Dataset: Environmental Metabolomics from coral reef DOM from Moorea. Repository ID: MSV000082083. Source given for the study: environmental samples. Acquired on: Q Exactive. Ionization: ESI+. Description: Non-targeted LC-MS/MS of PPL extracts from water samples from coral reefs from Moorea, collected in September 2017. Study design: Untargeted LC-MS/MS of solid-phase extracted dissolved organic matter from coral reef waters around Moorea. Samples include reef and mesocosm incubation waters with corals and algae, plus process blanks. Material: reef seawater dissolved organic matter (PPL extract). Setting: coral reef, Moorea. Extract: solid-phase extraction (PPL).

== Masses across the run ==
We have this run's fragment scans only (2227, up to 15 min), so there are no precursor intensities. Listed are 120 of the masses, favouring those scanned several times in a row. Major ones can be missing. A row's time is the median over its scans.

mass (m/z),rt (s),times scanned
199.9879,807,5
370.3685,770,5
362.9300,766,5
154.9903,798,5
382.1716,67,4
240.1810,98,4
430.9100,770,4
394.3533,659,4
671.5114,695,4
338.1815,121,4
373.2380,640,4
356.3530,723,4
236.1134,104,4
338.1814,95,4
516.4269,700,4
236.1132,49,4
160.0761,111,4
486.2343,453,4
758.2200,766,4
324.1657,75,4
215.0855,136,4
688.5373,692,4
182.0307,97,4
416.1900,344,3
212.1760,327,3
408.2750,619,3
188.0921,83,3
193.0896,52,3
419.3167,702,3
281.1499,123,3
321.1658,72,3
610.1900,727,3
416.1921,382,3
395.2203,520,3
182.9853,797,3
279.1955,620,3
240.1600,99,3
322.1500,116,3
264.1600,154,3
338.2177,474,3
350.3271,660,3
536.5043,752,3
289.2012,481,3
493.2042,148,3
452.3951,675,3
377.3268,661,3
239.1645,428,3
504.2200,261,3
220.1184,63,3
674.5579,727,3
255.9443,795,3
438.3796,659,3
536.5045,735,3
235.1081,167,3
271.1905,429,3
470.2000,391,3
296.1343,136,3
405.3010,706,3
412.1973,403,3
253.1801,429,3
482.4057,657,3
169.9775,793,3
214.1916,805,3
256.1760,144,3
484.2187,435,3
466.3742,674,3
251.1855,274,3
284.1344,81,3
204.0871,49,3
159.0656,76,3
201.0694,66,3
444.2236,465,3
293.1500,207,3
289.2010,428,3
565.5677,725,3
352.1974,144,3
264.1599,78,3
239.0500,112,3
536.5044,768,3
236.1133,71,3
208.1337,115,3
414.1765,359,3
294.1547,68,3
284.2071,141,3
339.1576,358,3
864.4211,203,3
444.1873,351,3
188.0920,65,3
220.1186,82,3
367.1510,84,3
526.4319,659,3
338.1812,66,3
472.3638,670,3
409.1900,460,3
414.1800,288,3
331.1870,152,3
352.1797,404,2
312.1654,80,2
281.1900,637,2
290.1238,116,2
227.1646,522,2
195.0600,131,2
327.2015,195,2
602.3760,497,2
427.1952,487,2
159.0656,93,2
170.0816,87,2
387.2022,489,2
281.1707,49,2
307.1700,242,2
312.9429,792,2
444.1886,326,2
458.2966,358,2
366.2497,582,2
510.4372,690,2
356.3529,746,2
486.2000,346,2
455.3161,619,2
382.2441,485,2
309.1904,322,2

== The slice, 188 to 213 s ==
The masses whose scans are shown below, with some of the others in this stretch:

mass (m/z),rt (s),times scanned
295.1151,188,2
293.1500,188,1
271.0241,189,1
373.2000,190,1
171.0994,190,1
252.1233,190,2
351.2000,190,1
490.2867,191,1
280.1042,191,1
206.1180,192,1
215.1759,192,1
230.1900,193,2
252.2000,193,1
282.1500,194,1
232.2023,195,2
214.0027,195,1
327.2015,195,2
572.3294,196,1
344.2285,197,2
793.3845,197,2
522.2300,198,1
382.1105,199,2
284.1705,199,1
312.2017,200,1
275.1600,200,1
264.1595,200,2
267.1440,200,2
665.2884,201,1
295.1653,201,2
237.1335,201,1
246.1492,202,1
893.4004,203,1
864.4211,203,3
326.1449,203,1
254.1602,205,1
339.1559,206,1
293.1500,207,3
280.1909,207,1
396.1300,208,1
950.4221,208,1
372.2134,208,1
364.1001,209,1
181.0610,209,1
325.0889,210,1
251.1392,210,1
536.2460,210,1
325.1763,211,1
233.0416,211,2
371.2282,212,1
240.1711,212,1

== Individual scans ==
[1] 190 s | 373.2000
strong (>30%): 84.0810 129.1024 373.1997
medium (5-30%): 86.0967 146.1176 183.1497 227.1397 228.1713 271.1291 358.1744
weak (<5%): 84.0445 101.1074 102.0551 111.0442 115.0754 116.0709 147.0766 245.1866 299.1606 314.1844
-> Small ions: 146.1176 C7H16NO2+, 129.1024 C6H13N2O+, 115.0754 C6H11O2+, 102.0551 C4H8NO2+, 86.0967 C5H12N+, 84.0810 C5H10N+. Commonly read as 86.0967 (leucine or isoleucine immonium), 84.0810 (lysine or pipecolate immonium), though other structures fit. Formula: undetermined. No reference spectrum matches.

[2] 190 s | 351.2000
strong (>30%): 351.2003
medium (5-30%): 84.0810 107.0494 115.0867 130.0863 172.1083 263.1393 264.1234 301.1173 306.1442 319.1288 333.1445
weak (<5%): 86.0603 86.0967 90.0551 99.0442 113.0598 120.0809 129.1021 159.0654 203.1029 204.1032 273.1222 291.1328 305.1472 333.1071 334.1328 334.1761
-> Small ions: 172.1083 C7H14N3O2+, 159.0654 C7H11O4+, 130.0863 C6H12NO2+, 129.1021 C6H13N2O+, 120.0809 C8H10N+, 115.0867 C5H11N2O+, 113.0598 C6H9O2+, 107.0494 C7H7O+, 99.0442 C5H7O2+, 90.0551 C3H8NO2+, 86.0967 C5H12N+, 86.0603 C4H8NO+, 84.0810 C5H10N+. Commonly read as 84.0810 (lysine or pipecolate immonium), though other structures fit. Formula: undetermined. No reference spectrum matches.

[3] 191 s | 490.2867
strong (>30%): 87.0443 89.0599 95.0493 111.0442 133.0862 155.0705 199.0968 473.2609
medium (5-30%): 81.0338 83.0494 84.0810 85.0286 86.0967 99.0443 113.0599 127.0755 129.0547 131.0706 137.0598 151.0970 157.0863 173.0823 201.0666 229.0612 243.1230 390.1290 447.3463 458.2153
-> The ion is C20H44NO12+. Confidence 0.97.
Peak formulas, by exact mass: m/z 473.2609 C20H41O12+ loss of NH3; m/z 243.1230 C12H19O5+; m/z 199.0968 C10H15O4+; m/z 157.0863 C8H13O3+; m/z 155.0705 C8H11O3+; m/z 151.0970 C6H15O4+; m/z 137.0598 C8H9O2+; m/z 133.0862 C6H13O3+; m/z 131.0706 C6H11O3+; m/z 129.0547 C6H9O3+; m/z 127.0755 C7H11O2+; m/z 113.0599 C6H9O2+; m/z 111.0442 C6H7O2+; m/z 99.0443 C5H7O2+; m/z 95.0493 C6H7O+; m/z 89.0599 C4H9O2+; m/z 87.0443 C4H7O2+; m/z 85.0286 C4H5O2+; m/z 83.0494 C5H7O+; m/z 81.0338 C5H5O+

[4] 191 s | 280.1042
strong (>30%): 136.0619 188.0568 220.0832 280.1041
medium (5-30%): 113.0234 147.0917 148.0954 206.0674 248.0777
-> Likely formula C11H13N5O4 ([M+H]+, ion C11H14N5O4+). Confidence 0.97.
Ranked candidates for C11H13N5O4 [M+H]+: 0.17 COC(=O)CC(Nc1ncnc2nc[nH]c12)C(=O)OC (in silico); 0.83 something else
Peak formulas, by exact mass: m/z 280.1041 C11H14N5O4+ precursor; m/z 248.0777 C10H10N5O3+ loss of CH4O; m/z 220.0832 C9H10N5O2+ loss of C2H4O2; m/z 206.0674 C8H8N5O2+ loss of C3H6O2; m/z 188.0568 C8H6N5O+ loss of C3H8O3; m/z 147.0917 C9H11N2+; m/z 136.0619 C5H6N5+; m/z 113.0234 C5H5O3+

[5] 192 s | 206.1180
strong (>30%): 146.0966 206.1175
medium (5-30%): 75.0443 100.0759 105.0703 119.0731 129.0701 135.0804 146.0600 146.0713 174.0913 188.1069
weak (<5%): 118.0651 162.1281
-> The ion is C12H16NO2+. May be an in-source fragment. Confidence 0.99.
Peak formulas, by exact mass: m/z 206.1175 C12H16NO2+ precursor; m/z 188.1069 C12H14NO+ loss of H2O; m/z 174.0913 C11H12NO+ loss of CH4O; m/z 162.1281 C11H16N+ loss of CO2; m/z 146.0966 C10H12N+ loss of C2H4O2; m/z 146.0600 C9H8NO+ loss of C3H8O; m/z 135.0804 C9H11O+ loss of C3H5NO; m/z 129.0701 C10H9+ loss of C2H7NO2; m/z 119.0731 C8H9N+•; m/z 118.0651 C8H8N+ loss of C4H8O2; m/z 105.0703 C8H9+; m/z 100.0759 C5H10NO+; m/z 75.0443 C3H7O2+

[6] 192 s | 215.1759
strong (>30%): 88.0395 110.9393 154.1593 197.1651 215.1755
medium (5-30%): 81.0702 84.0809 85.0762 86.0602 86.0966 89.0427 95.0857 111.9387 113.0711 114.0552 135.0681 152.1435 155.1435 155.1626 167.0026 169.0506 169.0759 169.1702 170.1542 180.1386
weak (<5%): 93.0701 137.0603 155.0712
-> Ion formula probably C11H23N2O2+. Confidence 0.74.
Peak formulas, by exact mass: m/z 215.1755 C11H23N2O2+ precursor; m/z 197.1651 C11H21N2O+ loss of H2O; m/z 180.1386 C11H18NO+ loss of H2O + NH3; m/z 170.1542 C10H20NO+ loss of CH3NO; m/z 169.1702 C10H21N2+ loss of CH2O2; m/z 155.1435 C10H19O+ loss of CH4N2O; m/z 154.1593 C10H20N+ loss of CH3NO2; m/z 152.1435 C10H18N+ loss of CH5NO2; m/z 114.0552 C5H8NO2+; m/z 113.0711 C5H9N2O+; m/z 95.0857 C7H11+; m/z 93.0701 C7H9+; m/z 88.0395 C3H6NO2+; m/z 86.0966 C5H12N+; m/z 86.0602 C4H8NO+; m/z 85.0762 C4H9N2+; m/z 84.0809 C5H10N+; m/z 81.0702 C6H9+

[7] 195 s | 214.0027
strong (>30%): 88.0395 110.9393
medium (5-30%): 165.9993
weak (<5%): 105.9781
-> Precursor loses CH4S to 165.9993. Small ions: 88.0395 C3H6NO2+. Formula candidates: C4H10NO5P2+ 0.11. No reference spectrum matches.

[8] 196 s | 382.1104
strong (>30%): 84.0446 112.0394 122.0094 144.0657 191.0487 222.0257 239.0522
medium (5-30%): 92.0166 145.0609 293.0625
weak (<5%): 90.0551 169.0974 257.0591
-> Likely formula C13H23N3O6S2 ([M+H]+, ion C13H24N3O6S2+). Confidence 0.97. Class: Carboxylic acids and derivatives.
Peak formulas, by exact mass: m/z 293.0625 C10H17N2O4S2+ loss of C3H7NO2; m/z 257.0591 C10H13N2O4S+; m/z 239.0522 C7H15N2O3S2+; m/z 222.0257 C7H12NO3S2+; m/z 191.0487 C6H11N2O3S+; m/z 169.0974 C8H13N2O2+; m/z 145.0609 C5H9N2O3+; m/z 144.0657 C6H10NO3+; m/z 112.0394 C5H6NO2+; m/z 92.0166 C2H6NOS+; m/z 90.0551 C3H8NO2+; m/z 84.0446 C4H6NO+

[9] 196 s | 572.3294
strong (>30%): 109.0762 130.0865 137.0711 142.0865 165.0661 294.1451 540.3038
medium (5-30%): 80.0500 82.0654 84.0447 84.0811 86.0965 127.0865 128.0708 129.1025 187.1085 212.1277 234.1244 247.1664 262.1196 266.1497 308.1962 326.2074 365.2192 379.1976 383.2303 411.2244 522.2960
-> Precursor loses CH4O to 540.3038. Formula candidates: C26H46N5O9+ 0.84. The first would be C26H45N5O9 as [M+H]+. If C26H46N5O9+: fragment formulas: 540.3038 C25H42N5O8+, 411.2244 C19H31N4O6+, 383.2303 C18H31N4O5+, 365.2192 C18H29N4O4+, 326.2074 C16H28N3O4+, 294.1451 C14H20N3O4+, 266.1497 C13H20N3O3+, 262.1196 C13H16N3O3+, 247.1664 C11H23N2O4+, 234.1244 C12H16N3O2+, 212.1277 C11H18NO3+, 187.1085 C8H15N2O3+, 165.0661 C8H9N2O2+, 142.0865 C7H12NO2+, 137.0711 C7H9N2O+, 130.0865 C6H12NO2+, 129.1025 C6H13N2O+, 128.0708 C6H10NO2+, 127.0865 C6H11N2O+, 109.0762 C6H9N2+, 86.0965 C5H12N+, 84.0811 C5H10N+, 84.0447 C4H6NO+, 82.0654 C5H8N+, 80.0500 C5H6N+. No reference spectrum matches.

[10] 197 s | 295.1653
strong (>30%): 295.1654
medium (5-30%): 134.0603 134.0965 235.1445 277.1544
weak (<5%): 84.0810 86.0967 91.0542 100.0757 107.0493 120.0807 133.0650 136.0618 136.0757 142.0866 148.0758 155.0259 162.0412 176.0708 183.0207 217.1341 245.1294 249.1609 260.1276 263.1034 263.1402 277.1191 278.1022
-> Likely formula C15H22N2O4 ([M+H]+, ion C15H23N2O4+). Confidence 0.85.
Peak formulas, by exact mass: m/z 295.1654 C15H23N2O4+ precursor; m/z 277.1544 C15H21N2O3+ loss of H2O; m/z 263.1402 C14H19N2O3+ loss of CH4O; m/z 260.1276 C15H18NO3+ loss of H2O + NH3; m/z 249.1609 C14H21N2O2+ loss of CH2O2; m/z 245.1294 C14H17N2O2+; m/z 235.1445 C13H19N2O2+ loss of C2H4O2; m/z 217.1341 C13H17N2O+ loss of C2H6O3; m/z 176.0708 C10H10NO2+; m/z 148.0758 C9H10NO+; m/z 142.0866 C7H12NO2+; m/z 136.0757 C8H10NO+; m/z 134.0965 C9H12N+; m/z 134.0603 C8H8NO+; m/z 133.0650 C9H9O+; m/z 120.0807 C8H10N+; m/z 107.0493 C7H7O+; m/z 100.0757 C5H10NO+; m/z 91.0542 C7H7+; m/z 86.0967 C5H12N+; m/z 84.0810 C5H10N+

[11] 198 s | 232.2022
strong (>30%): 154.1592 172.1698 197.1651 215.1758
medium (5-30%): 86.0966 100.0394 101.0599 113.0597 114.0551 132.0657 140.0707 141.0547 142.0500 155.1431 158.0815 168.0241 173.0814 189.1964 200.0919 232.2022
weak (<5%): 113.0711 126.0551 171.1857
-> Likely formula C11H25N3O2 ([M+H]+, ion C11H26N3O2+). Confidence 0.74.
Peak formulas, by exact mass: m/z 232.2022 C11H26N3O2+ precursor; m/z 215.1758 C11H23N2O2+ loss of NH3; m/z 197.1651 C11H21N2O+ loss of H2O + NH3; m/z 189.1964 C10H25N2O+ loss of HNCO; m/z 172.1698 C10H22NO+ loss of CH4N2O; m/z 171.1857 C10H23N2+ loss of CH3NO2; m/z 155.1431 C10H19O+ loss of CH7N3O; m/z 154.1592 C10H20N+ loss of CH6N2O2; m/z 126.0551 C6H8NO2+; m/z 114.0551 C5H8NO2+; m/z 113.0711 C5H9N2O+; m/z 113.0597 C6H9O2+; m/z 101.0599 C5H9O2+; m/z 100.0394 C4H6NO2+; m/z 86.0966 C5H12N+

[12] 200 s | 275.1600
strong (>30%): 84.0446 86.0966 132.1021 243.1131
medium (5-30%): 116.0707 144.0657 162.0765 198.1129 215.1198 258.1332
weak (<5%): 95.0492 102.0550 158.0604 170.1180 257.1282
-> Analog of gamma-Glutamylleucine (CC(C)CC(N=C(O)CCC(N)C(=O)O)C(=O)O); mass difference +14.0157, +CH2. That gives C12H22N2O5 ([M+H]+). Treat the relationship as a lead only.
Peak formulas, by exact mass: m/z 258.1332 C12H20NO5+ loss of NH3; m/z 198.1129 C10H16NO3+ loss of C2H7NO2; m/z 170.1180 C9H16NO2+; m/z 144.0657 C6H10NO3+; m/z 132.1021 C6H14NO2+; m/z 116.0707 C5H10NO2+; m/z 102.0550 C4H8NO2+; m/z 86.0966 C5H12N+; m/z 84.0446 C4H6NO+

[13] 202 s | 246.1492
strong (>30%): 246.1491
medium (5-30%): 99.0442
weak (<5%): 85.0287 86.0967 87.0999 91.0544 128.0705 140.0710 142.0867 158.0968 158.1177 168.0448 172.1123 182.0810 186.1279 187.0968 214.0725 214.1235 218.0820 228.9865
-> The ion is C15H20NO2+. Confidence 0.99.
Peak formulas, by exact mass: m/z 246.1491 C15H20NO2+ precursor; m/z 214.1235 C14H16NO+ loss of CH4O; m/z 186.1279 C13H16N+ loss of C2H4O2; m/z 172.1123 C12H14N+ loss of C3H6O2; m/z 158.1177 C8H16NO2+ loss of C7H4; m/z 158.0968 C11H12N+ loss of C4H8O2; m/z 142.0867 C7H12NO2+; m/z 140.0710 C7H10NO2+; m/z 128.0705 C6H10NO2+; m/z 99.0442 C5H7O2+; m/z 91.0544 C7H7+; m/z 86.0967 C5H12N+; m/z 85.0287 C4H5O2+

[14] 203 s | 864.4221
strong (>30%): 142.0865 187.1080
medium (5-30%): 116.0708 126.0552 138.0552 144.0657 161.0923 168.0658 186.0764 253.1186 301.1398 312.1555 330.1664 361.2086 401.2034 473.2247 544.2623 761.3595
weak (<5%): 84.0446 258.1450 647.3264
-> Likely formula C36H61N7O17 ([M+H]+, ion C36H62N7O17+). Confidence 0.90.
Peak formulas, by exact mass: m/z 361.2086 C15H29N4O6+; m/z 330.1664 C14H24N3O6+; m/z 312.1555 C14H22N3O5+; m/z 301.1398 C13H21N2O6+; m/z 258.1450 C11H20N3O4+; m/z 253.1186 C12H17N2O4+; m/z 187.1080 C8H15N2O3+; m/z 186.0764 C8H12NO4+; m/z 168.0658 C8H10NO3+; m/z 161.0923 C6H13N2O3+; m/z 144.0657 C6H10NO3+; m/z 142.0865 C7H12NO2+; m/z 138.0552 C7H8NO2+; m/z 126.0552 C6H8NO2+; m/z 116.0708 C5H10NO2+; m/z 84.0446 C4H6NO+

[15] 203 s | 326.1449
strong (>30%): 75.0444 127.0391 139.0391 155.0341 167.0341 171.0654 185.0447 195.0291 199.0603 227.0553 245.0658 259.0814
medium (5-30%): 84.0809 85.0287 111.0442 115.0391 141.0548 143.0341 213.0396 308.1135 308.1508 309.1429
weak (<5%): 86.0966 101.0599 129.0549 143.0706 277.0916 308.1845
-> Likely formula C12H20O9 ([M+NH4]+, ion C12H24NO9+). Confidence 0.96.
Peak formulas, by exact mass: m/z 277.0916 C11H17O8+; m/z 259.0814 C11H15O7+; m/z 245.0658 C10H13O7+; m/z 227.0553 C10H11O6+; m/z 213.0396 C9H9O6+; m/z 199.0603 C9H11O5+; m/z 195.0291 C9H7O5+; m/z 171.0654 C8H11O4+; m/z 167.0341 C8H7O4+; m/z 155.0341 C7H7O4+; m/z 143.0706 C7H11O3+; m/z 143.0341 C6H7O4+; m/z 141.0548 C7H9O3+; m/z 139.0391 C7H7O3+; m/z 129.0549 C6H9O3+; m/z 127.0391 C6H7O3+; m/z 115.0391 C5H7O3+; m/z 111.0442 C6H7O2+; m/z 101.0599 C5H9O2+; m/z 85.0287 C4H5O2+; m/z 75.0444 C3H7O2+

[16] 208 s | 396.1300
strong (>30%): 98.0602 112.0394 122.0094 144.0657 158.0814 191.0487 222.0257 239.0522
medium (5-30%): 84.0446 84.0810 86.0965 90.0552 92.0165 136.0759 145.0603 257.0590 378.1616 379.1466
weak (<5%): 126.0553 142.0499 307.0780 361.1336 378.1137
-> Small ions: 158.0814 C7H12NO3+, 144.0657 C6H10NO3+, 136.0759 C8H10NO+, 112.0394 C5H6NO2+, 98.0602 C5H8NO+, 90.0552 C3H8NO2+, 86.0965 C5H12N+, 84.0810 C5H10N+, 84.0446 C4H6NO+. Formula: undetermined. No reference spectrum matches.

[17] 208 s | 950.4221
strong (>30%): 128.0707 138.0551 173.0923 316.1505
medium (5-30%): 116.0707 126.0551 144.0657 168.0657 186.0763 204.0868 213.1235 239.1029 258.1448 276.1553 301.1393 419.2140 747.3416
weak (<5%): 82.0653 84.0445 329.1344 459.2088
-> Likely formula C39H63N7O20 ([M+H]+, ion C39H64N7O20+). Confidence 0.99.
Peak formulas, by exact mass: m/z 747.3416 C31H51N6O15+; m/z 329.1344 C14H21N2O7+; m/z 316.1505 C13H22N3O6+; m/z 301.1393 C13H21N2O6+; m/z 276.1553 C11H22N3O5+; m/z 258.1448 C11H20N3O4+; m/z 239.1029 C11H15N2O4+; m/z 213.1235 C10H17N2O3+; m/z 204.0868 C8H14NO5+; m/z 186.0763 C8H12NO4+; m/z 173.0923 C7H13N2O3+; m/z 168.0657 C8H10NO3+; m/z 144.0657 C6H10NO3+; m/z 138.0551 C7H8NO2+; m/z 128.0707 C6H10NO2+; m/z 126.0551 C6H8NO2+; m/z 116.0707 C5H10NO2+; m/z 84.0445 C4H6NO+; m/z 82.0653 C5H8N+

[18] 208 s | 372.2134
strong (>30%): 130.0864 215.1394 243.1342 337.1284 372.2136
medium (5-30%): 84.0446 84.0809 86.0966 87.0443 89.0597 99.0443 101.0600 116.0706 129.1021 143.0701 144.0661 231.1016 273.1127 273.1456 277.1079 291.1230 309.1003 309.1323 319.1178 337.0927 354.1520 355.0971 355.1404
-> Likely formula C17H29N3O6 ([M+H]+, ion C17H30N3O6+). Confidence 0.80.
Peak formulas, by exact mass: m/z 372.2136 C17H30N3O6+ precursor; m/z 273.1456 C12H21N2O5+ loss of C5H9NO; m/z 243.1342 C11H19N2O4+; m/z 231.1016 C14H15O3+; m/z 215.1394 C10H19N2O3+; m/z 144.0661 C6H10NO3+; m/z 143.0701 C7H11O3+; m/z 130.0864 C6H12NO2+; m/z 129.1021 C6H13N2O+; m/z 116.0706 C5H10NO2+; m/z 101.0600 C5H9O2+; m/z 99.0443 C5H7O2+; m/z 89.0597 C4H9O2+; m/z 87.0443 C4H7O2+; m/z 86.0966 C5H12N+; m/z 84.0809 C5H10N+; m/z 84.0446 C4H6NO+

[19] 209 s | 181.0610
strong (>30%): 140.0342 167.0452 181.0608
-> The ion is C8H9N2O3+. Confidence 1.00. Class: Pyridines and derivatives.
Peak formulas, by exact mass: m/z 181.0608 C8H9N2O3+ precursor; m/z 167.0452 C7H7N2O3+ loss of CH2; m/z 140.0342 C6H6NO3+ loss of C2H3N

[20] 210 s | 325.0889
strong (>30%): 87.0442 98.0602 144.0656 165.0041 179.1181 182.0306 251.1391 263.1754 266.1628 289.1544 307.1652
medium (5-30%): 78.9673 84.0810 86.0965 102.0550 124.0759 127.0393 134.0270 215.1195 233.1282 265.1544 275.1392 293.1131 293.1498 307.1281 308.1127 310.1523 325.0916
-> Ion formula probably C11H21N2O5S2+. Confidence 0.53.
Peak formulas, by exact mass: m/z 325.0916 C11H21N2O5S2+ precursor; m/z 182.0306 C5H12NO2S2+; m/z 179.1181 C10H15N2O+; m/z 165.0041 C5H9O2S2+; m/z 144.0656 C6H10NO3+; m/z 134.0270 C4H8NO2S+; m/z 127.0393 C6H7O3+; m/z 124.0759 C7H10NO+; m/z 102.0550 C4H8NO2+; m/z 98.0602 C5H8NO+; m/z 87.0442 C4H7O2+; m/z 86.0965 C5H12N+; m/z 84.0810 C5H10N+; m/z 78.9673 CH3S2+

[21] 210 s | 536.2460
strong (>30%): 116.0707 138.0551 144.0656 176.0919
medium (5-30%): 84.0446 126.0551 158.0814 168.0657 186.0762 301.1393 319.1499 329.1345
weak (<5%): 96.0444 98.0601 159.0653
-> Likely formula C22H37N3O12 ([M+H]+, ion C22H38N3O12+). Confidence 0.96. Class: Saccharolipids.
Ranked candidates for C22H37N3O12 [M+H]+: 0.15 COC(=O)CCC(NC(=O)C(C)NC(=O)C(C)OC1C(O)C(CO)OC(OC)C1NC(C)=O)C(=O)OC (in silico); 0.85 something else
Peak formulas, by exact mass: m/z 329.1345 C14H21N2O7+; m/z 319.1499 C13H23N2O7+; m/z 301.1393 C13H21N2O6+; m/z 186.0762 C8H12NO4+; m/z 176.0919 C7H14NO4+; m/z 168.0657 C8H10NO3+; m/z 159.0653 C7H11O4+; m/z 158.0814 C7H12NO3+; m/z 144.0656 C6H10NO3+; m/z 138.0551 C7H8NO2+; m/z 126.0551 C6H8NO2+; m/z 116.0707 C5H10NO2+; m/z 98.0601 C5H8NO+; m/z 96.0444 C5H6NO+; m/z 84.0446 C4H6NO+

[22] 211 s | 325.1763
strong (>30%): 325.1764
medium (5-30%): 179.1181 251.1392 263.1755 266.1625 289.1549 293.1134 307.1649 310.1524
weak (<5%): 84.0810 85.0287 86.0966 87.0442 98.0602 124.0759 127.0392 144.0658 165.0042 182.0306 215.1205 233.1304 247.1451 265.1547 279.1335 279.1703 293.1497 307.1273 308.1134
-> The ion is C16H25N2O5+. Confidence 0.91.
Peak formulas, by exact mass: m/z 325.1764 C16H25N2O5+ precursor; m/z 310.1524 C15H22N2O5+•; m/z 307.1649 C16H23N2O4+ loss of H2O; m/z 293.1497 C15H21N2O4+ loss of CH4O; m/z 289.1549 C16H21N2O3+ loss of 2 H2O; m/z 279.1703 C15H23N2O3+ loss of CH2O2; m/z 279.1335 C14H19N2O4+ loss of C2H6O; m/z 266.1625 C14H22N2O3+•; m/z 265.1547 C14H21N2O3+ loss of C2H4O2; m/z 263.1755 C15H23N2O2+ loss of CH2O3; m/z 251.1392 C13H19N2O3+ loss of C3H6O2; m/z 247.1451 C14H19N2O2+ loss of C2H6O3; m/z 179.1181 C10H15N2O+; m/z 144.0658 C6H10NO3+; m/z 127.0392 C6H7O3+; m/z 124.0759 C7H10NO+; m/z 98.0602 C5H8NO+; m/z 87.0442 C4H7O2+; m/z 86.0966 C5H12N+; m/z 85.0287 C4H5O2+; m/z 84.0810 C5H10N+

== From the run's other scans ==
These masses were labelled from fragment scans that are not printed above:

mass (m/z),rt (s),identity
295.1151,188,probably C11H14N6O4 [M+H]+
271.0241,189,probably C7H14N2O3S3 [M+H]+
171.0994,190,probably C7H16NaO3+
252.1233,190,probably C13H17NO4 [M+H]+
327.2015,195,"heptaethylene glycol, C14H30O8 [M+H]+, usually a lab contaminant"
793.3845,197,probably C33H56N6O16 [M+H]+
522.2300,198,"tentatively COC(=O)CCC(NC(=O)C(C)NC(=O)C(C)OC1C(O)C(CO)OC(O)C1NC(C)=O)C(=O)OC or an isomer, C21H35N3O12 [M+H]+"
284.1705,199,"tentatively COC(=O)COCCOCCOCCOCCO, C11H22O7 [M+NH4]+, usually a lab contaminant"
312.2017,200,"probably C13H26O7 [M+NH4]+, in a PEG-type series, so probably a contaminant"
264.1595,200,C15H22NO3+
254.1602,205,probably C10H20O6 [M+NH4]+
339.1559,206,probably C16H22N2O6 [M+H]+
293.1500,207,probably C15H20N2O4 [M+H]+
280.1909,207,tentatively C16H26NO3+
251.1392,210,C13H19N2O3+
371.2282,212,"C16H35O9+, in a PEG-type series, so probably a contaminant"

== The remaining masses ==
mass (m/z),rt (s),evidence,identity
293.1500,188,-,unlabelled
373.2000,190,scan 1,unlabelled
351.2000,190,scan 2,unlabelled
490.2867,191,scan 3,C20H44NO12+
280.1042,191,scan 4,probably C11H13N5O4 [M+H]+
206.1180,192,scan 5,C12H16NO2+
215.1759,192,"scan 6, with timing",probably [M+H-NH3]+ of the molecule that gives 232.2023 (C11H25N3O2)
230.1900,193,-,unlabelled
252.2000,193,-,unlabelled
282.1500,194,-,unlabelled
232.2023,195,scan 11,probably C11H25N3O2 [M+H]+
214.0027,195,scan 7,unlabelled
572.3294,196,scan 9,unlabelled
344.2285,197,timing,"probably [M+NH4]+ of the molecule that gives 327.2015 (heptaethylene glycol), usually a lab contaminant"
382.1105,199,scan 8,probably C13H23N3O6S2 [M+H]+
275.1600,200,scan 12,probably C12H22N2O5 [M+H]+
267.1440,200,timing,"probably [M+H]+ of the molecule that gives 284.1705 (tentatively COC(=O)COCCOCCOCCOCCO), usually a lab contaminant"
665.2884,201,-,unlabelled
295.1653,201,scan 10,probably C15H22N2O4 [M+H]+
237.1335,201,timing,probably [M+H]+ of the molecule that gives 254.1602 (C10H20O6)
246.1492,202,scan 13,C15H20NO2+
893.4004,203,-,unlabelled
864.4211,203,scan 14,probably C36H61N7O17 [M+H]+
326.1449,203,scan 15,probably C12H20O9 [M+NH4]+
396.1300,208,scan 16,unlabelled
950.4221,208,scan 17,probably C39H63N7O20 [M+H]+
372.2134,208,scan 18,probably C17H29N3O6 [M+H]+
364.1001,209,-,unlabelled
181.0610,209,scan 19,C8H9N2O3+
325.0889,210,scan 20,tentatively C11H21N2O5S2+
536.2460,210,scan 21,probably C22H37N3O12 [M+H]+
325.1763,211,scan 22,C16H25N2O5+
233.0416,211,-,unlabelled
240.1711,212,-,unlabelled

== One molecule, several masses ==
- At 195 s, 2 masses probably come from one molecule, C11H25N3O2: 232.2023 [M+H]+ and 215.1759 [M+H-NH3]+.
- At 195 s, 2 masses probably come from one molecule, heptaethylene glycol (C14H30O8), usually a lab contaminant: 327.2015 [M+H]+ and 344.2285 [M+NH4]+.
- At 199 s, 2 masses probably come from one molecule, tentatively COC(=O)COCCOCCOCCOCCO (C11H22O7), usually a lab contaminant: 284.1705 [M+NH4]+ and 267.1440 [M+H]+.
- At 205 s, 2 masses probably come from one molecule, C10H20O6: 254.1602 [M+NH4]+ and 237.1335 [M+H]+.